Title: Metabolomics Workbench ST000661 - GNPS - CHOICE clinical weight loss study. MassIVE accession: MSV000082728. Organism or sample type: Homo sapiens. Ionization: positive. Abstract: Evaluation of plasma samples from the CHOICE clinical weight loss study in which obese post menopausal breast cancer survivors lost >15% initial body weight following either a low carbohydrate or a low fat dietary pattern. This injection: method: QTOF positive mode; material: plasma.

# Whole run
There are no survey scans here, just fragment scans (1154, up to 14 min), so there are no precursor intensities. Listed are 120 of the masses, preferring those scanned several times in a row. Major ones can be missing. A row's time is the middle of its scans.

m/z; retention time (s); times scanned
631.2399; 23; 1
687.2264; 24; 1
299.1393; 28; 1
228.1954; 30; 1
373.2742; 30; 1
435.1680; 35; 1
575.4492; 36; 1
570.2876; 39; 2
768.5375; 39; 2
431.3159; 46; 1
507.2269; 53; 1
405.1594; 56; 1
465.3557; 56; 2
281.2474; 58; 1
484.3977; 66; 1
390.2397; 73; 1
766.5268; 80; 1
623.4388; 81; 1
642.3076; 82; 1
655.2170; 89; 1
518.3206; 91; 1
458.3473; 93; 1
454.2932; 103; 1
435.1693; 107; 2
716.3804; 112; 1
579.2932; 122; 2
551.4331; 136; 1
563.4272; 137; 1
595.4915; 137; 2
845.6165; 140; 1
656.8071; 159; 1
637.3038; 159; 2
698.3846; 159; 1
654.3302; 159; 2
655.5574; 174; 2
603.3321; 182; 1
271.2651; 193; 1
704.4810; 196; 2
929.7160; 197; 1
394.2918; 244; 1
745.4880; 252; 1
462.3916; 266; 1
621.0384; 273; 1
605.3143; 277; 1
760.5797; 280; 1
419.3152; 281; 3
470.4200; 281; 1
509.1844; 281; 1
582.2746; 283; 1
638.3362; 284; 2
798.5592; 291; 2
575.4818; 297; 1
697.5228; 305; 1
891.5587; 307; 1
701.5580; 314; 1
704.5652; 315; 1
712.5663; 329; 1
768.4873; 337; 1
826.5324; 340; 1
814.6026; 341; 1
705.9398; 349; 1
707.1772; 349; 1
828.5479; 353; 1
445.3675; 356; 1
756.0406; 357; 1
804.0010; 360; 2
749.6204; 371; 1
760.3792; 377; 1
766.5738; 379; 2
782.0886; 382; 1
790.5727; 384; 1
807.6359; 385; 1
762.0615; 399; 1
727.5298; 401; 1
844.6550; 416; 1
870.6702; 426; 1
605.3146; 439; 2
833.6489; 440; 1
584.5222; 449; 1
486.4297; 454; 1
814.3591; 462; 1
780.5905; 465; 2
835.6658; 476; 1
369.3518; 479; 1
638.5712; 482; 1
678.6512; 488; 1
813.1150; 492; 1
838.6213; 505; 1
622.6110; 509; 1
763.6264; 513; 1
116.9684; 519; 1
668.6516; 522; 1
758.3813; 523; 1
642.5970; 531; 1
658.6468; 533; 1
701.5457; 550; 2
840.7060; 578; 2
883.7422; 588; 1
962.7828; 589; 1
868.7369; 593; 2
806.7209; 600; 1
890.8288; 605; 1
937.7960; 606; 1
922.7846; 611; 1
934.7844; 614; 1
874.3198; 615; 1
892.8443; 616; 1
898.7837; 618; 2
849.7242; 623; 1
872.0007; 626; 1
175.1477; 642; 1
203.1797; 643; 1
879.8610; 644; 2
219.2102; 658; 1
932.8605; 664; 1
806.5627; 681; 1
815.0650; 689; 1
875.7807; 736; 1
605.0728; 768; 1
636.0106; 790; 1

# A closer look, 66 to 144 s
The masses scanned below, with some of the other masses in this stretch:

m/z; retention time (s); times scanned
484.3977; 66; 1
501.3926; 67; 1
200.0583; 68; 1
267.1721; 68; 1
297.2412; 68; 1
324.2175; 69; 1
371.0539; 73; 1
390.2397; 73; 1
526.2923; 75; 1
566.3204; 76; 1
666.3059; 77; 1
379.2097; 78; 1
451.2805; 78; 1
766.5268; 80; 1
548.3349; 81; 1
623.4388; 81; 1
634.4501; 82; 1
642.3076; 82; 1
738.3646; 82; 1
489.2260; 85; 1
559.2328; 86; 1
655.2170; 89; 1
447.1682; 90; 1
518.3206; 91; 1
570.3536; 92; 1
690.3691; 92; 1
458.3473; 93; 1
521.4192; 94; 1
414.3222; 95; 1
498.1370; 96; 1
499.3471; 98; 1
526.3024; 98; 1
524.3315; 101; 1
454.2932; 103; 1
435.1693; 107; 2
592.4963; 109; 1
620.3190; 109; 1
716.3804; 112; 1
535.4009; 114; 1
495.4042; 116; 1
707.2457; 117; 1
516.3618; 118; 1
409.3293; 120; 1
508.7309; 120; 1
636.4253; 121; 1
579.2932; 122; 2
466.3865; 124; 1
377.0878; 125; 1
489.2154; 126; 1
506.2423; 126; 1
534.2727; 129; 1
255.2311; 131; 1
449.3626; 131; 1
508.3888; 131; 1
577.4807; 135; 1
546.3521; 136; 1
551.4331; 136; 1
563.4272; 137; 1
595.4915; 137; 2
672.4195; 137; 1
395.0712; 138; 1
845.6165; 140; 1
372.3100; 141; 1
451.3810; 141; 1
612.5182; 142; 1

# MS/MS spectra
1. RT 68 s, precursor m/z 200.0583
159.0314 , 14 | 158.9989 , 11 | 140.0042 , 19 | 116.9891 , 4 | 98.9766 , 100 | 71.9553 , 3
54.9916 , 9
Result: Probably not a sample metabolite as such: calcium adduct ion, CaC7H14NO3+.

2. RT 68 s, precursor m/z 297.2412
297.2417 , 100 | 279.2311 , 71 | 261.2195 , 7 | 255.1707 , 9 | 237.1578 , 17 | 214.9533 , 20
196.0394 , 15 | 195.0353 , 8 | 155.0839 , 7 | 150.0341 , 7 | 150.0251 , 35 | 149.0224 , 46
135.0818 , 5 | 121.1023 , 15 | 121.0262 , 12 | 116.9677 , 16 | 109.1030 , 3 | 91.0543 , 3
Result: The ion is C18H33O3+. A better scan would help confirm this.

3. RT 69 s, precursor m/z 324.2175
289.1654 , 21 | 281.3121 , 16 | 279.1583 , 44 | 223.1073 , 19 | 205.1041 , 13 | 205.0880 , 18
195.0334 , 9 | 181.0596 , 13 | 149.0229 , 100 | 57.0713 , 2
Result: Ranked ion formulas (unconfirmed): C18H30NO4+ 0.29.

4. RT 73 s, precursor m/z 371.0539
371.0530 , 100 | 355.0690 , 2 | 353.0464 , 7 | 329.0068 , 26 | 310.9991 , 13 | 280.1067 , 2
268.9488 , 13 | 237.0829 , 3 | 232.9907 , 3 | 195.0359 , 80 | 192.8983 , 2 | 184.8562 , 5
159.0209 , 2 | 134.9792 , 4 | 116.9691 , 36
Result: Reads as metal adduct ion.

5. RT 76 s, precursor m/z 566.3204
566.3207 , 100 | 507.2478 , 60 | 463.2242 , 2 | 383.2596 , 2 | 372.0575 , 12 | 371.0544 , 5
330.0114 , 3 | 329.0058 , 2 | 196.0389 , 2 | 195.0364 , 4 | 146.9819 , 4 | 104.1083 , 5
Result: Ion C28H50NNaO7P+, likely [M+Na]+ of C28H50NO7P; structure open. Class: Glycerophospholipids.
Fragment ions:
  566.3207: precursor
  507.2478: C25H41NaO7P+ (C3H9N lost)
  146.9819: C2H5NaO4P+
  104.1083: C5H14NO+

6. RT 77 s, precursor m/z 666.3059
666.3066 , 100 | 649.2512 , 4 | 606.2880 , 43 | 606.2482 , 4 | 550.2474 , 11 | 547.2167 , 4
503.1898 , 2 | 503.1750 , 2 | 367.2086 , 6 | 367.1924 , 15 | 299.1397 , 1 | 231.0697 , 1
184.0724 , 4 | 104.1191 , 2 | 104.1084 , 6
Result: Precursor loses C2H4O2 to 606.2880. Small ions: 104.1191 C4H14N3+.

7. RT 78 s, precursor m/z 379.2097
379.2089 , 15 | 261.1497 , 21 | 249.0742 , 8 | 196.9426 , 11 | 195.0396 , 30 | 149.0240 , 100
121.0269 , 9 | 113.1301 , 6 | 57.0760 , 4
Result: Ion C21H31O6+, likely [M+H]+ of C21H30O6; structure open. Class: Benzene and substituted derivatives. A better scan would help confirm this.
Fragment ions:
  379.2089: precursor
  261.1497: C16H21O3+ (C5H10O3 lost)
  149.0240: C8H5O3+

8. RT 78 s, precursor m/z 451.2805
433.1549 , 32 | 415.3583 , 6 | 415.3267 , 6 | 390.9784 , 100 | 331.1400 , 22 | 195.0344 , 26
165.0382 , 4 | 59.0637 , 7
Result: Best ion formula, uncertain: C22H44O7P+. This ion alone may not settle the call. Some main peaks are unassigned, so the spectrum may be mixed.

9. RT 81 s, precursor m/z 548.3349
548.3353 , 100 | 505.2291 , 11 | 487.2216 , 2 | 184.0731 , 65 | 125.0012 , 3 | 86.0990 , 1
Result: Best ion formula, uncertain: C27H51NO8P+.
Fragment ions:
  548.3353: precursor
  184.0731: C5H15NO4P+

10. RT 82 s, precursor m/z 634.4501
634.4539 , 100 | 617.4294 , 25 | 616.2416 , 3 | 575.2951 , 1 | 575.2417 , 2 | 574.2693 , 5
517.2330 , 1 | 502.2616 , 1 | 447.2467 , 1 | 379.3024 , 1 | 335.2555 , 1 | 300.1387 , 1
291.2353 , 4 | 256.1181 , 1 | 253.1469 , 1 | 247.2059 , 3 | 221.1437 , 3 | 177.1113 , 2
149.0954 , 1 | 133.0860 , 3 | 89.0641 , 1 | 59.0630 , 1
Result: [M+NH4]+ of C33H60O10, probably Nonoxynol-9, CCCCCCCCCc1ccc(OCCOCCOCCOCCOCCOCCOCCOCCOCCO)cc1.
Fragment ions:
  634.4539: precursor
  617.4294: C33H61O10+ (NH3 lost)
  247.2059: C17H27O+ from *CCOc1ccc(CCCCCCCCC)cc1
  133.0860: C6H13O3+ from *CCOCCOCCO
Possible structures for C33H60O10 [M+NH4]+ (probability):
  Nonoxynol-9, CCCCCCCCCc1ccc(OCCOCCOCCOCCOCCOCCOCCOCCOCCO)cc1 82%
  CCC(C)CC(C)(CC)c1ccc(OCCOCCOCCOCCOCCOCCOCCOCCOCCO)cc1 4%
  other 14%

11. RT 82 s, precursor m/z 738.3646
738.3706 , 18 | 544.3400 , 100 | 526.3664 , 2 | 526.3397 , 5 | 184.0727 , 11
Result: Ranked ion formulas (unconfirmed): C30H61NO17P+ 0.12.

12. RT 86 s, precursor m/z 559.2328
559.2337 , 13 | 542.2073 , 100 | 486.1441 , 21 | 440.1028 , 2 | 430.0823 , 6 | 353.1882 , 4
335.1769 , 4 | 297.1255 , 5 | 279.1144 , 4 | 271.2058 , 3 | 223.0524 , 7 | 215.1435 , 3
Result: Precursor loses NH3 to 542.2073. Ranked ion formulas (unconfirmed): C34H31N4O4+ 0.45.

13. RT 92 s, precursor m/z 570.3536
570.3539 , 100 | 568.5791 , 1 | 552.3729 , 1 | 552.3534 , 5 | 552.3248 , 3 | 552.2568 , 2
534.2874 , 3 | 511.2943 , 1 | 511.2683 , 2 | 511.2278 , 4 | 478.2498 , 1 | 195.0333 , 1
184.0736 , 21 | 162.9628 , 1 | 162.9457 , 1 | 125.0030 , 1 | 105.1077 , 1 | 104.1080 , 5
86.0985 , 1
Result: Lipid: LPC 22:5 (C30H52NO7P, [M+H]+).
Fragment ions:
  570.3539: precursor
  552.3248: C30H49O7P+•
  184.0736: C5H15NO4P+
  104.1080: C5H14NO+

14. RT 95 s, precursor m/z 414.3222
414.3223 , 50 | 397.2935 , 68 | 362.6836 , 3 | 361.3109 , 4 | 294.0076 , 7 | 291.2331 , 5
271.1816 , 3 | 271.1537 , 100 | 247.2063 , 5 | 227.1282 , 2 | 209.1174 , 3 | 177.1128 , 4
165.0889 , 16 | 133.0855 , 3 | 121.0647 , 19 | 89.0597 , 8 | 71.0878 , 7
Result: Ion C23H44NO5+, likely [M+NH4]+ of C23H40O5; structure open.
Fragment ions:
  414.3223: precursor
  397.2935: C23H41O5+ (NH3 lost)
  271.1537: C14H23O5+ (C9H21N lost)
  121.0647: C8H9O+

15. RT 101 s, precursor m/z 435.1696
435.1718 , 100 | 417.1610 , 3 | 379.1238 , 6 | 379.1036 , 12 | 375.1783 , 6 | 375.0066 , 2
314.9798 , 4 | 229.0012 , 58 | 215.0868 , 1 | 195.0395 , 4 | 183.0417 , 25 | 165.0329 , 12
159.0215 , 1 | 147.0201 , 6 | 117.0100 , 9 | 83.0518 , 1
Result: Best ion formula, uncertain: C19H33O7P2+. A better scan would help confirm this.

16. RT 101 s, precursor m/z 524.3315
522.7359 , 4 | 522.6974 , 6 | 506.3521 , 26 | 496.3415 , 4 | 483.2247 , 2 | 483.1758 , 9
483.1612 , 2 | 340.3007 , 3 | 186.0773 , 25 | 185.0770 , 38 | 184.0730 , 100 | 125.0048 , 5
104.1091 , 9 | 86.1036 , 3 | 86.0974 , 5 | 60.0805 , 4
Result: Ion C25H51NO8P+, likely [M+H]+ of C25H50NO8P; structure open. Class: Glycerophospholipids.
Fragment ions:
  184.0730: C5H15NO4P+
  86.0974: C5H12N+

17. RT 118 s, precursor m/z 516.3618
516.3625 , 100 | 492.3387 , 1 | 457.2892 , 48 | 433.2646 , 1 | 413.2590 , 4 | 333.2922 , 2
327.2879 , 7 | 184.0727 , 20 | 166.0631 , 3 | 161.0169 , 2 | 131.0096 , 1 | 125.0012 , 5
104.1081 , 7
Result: Precursor loses C3H9N to 457.2892. Small ions: 104.1081 C5H14NO+.

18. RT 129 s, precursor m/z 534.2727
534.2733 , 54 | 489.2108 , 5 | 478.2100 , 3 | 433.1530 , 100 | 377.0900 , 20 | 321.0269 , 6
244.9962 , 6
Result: Ranked ion formulas (unconfirmed): C29H41KN3O4+ 0.66. If right, neutral C29H41N3O4, [M+K]+. If C29H41KN3O4+: assigned ions: 433.1530 C23H26KN2O4+, 377.0900 C19H18KN2O4+, 321.0269 C15H10KN2O4+, 244.9962 C9H6KN2O4+.

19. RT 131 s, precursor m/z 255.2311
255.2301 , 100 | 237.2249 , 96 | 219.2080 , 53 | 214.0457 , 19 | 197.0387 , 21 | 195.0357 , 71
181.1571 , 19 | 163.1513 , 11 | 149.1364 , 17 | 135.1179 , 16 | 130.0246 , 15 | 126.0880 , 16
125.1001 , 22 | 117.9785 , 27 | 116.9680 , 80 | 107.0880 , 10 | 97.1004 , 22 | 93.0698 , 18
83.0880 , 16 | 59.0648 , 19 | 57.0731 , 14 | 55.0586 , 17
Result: Not annotated.

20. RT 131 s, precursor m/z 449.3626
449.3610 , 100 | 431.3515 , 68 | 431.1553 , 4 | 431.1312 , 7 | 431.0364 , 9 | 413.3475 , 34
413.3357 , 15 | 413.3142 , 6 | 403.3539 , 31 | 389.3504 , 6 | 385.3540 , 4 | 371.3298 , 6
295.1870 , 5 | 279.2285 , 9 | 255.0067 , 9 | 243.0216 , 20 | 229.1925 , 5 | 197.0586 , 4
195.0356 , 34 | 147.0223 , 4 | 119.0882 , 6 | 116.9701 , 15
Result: Best ion formula, uncertain: C28H49O4+.

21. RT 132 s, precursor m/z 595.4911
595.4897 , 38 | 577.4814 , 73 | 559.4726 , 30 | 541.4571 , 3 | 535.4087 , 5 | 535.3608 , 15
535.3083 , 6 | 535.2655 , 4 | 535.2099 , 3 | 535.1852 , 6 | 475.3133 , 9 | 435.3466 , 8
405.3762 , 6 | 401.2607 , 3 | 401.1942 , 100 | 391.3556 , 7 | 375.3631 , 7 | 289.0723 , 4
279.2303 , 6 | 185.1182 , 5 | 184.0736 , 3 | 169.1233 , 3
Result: Best ion formula, uncertain: C36H67O6+. A better scan would help confirm this.

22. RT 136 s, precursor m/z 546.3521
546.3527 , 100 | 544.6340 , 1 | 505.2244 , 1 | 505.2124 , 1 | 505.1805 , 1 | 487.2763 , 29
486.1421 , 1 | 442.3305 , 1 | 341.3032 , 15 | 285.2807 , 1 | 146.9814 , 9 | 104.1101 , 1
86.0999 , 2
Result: Best ion formula, uncertain: C26H54NNaO7P+. This ion alone may not settle the call.

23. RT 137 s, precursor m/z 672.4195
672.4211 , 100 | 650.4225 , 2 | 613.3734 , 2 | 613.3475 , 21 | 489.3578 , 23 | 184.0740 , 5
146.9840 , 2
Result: Best ion formula, uncertain: C33H64NNaO9P+.
Fragment ions:
  672.4211: precursor
  613.3475: C30H55NaO9P+ (C3H9N lost)
  146.9840: C4H4O4P+

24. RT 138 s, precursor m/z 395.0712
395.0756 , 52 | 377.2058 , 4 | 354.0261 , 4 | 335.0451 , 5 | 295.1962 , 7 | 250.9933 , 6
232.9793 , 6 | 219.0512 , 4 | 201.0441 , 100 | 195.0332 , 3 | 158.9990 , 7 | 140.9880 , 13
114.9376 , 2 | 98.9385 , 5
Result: Ranked ion formulas (unconfirmed): C17H19N2O5S2+ 0.14.

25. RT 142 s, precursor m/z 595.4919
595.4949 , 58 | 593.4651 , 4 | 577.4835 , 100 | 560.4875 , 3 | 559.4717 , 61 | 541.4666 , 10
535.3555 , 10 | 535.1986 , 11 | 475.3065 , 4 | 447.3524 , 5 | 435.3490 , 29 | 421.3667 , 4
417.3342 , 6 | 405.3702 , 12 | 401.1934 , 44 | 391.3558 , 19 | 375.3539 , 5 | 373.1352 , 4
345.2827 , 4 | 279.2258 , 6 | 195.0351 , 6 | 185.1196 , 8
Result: Ion C36H67O6+, likely [M+H]+ of C36H66O6; structure open. A better scan would help confirm this.
Fragment ions:
  595.4949: precursor
  577.4835: C36H65O5+ (H2O lost)
  559.4717: C36H63O4+ (2 H2O lost)
  435.3490: C27H47O4+ (C9H20O2 lost)
  421.3667: C27H49O3+ (C9H18O3 lost)
  391.3558: C26H47O2+
Possible structures for C36H66O6 [M+H]+ (probability):
  CCCCCCC(O)CC=CCCCCCCC(C(=O)O)C(=CCC(O)CCCCCC)CCCCCCCC(=O)O 4%
  CCCCCCC(O)CC=CCCCCCCC(C(=O)O)C(=CCCCCCCCCO)CCCCCCCC(=O)O 3%
  other 93%

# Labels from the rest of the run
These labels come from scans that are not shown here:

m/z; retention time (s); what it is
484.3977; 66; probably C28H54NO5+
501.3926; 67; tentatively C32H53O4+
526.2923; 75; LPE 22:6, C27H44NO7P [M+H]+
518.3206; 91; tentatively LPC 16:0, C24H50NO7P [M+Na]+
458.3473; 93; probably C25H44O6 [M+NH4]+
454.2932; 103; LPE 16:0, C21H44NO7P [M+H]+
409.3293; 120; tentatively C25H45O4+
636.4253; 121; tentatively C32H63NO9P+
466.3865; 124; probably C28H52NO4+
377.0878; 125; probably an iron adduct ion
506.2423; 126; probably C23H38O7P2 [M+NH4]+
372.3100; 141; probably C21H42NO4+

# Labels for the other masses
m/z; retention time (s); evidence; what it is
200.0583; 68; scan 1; probably a calcium adduct ion
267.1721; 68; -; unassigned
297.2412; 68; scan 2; probably C18H33O3+
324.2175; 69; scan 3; unassigned
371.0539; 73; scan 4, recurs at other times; probably a metal adduct ion (perhaps background, or a peak's tail)
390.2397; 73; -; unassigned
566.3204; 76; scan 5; probably C28H50NO7P [M+Na]+
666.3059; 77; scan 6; unassigned
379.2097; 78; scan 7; probably C21H30O6 [M+H]+
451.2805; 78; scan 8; tentatively C22H44O7P+ (the spectrum may be mixed)
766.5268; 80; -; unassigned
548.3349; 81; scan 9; tentatively C27H51NO8P+
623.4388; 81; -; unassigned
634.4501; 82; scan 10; likely Nonoxynol-9, C33H60O10 [M+NH4]+, usually a lab contaminant
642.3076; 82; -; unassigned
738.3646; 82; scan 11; unassigned
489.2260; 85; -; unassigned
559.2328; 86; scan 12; unassigned
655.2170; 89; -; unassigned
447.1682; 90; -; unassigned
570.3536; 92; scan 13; LPC 22:5, C30H52NO7P [M+H]+
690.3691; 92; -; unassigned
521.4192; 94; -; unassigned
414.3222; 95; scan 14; probably C23H40O5 [M+NH4]+
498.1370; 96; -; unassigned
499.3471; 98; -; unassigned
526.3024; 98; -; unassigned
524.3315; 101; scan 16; probably C25H50NO8P [M+H]+
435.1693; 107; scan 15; tentatively C19H33O7P2+
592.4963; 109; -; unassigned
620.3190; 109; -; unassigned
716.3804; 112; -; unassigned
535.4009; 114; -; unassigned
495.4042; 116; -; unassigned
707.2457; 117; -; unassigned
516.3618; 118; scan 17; unassigned
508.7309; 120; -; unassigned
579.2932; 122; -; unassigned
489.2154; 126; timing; probably [M+H]+ of the molecule that gives 506.2423 (C23H38O7P2)
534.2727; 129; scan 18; unassigned
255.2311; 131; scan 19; unassigned
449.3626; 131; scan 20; tentatively C28H49O4+
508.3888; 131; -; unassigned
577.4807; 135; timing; probably [M+H-H2O]+ of the molecule that gives 595.4915 (C36H66O6)
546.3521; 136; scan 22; tentatively C26H54NNaO7P+
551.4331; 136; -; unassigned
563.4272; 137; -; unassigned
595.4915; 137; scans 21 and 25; probably C36H66O6 [M+H]+
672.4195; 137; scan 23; tentatively C33H64NNaO9P+
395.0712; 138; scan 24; unassigned
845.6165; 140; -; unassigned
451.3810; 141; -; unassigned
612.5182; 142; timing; probably [M+NH4]+ of the molecule that gives 595.4915 (C36H66O6)

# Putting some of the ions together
- At 126 s, 2 masses probably come from one molecule, C23H38O7P2: 506.2423 [M+NH4]+ and 489.2154 [M+H]+.
- At 137 s, 3 masses probably come from one molecule, C36H66O6: 595.4915 [M+H]+, 612.5182 [M+NH4]+ and 577.4807 [M+H-H2O]+.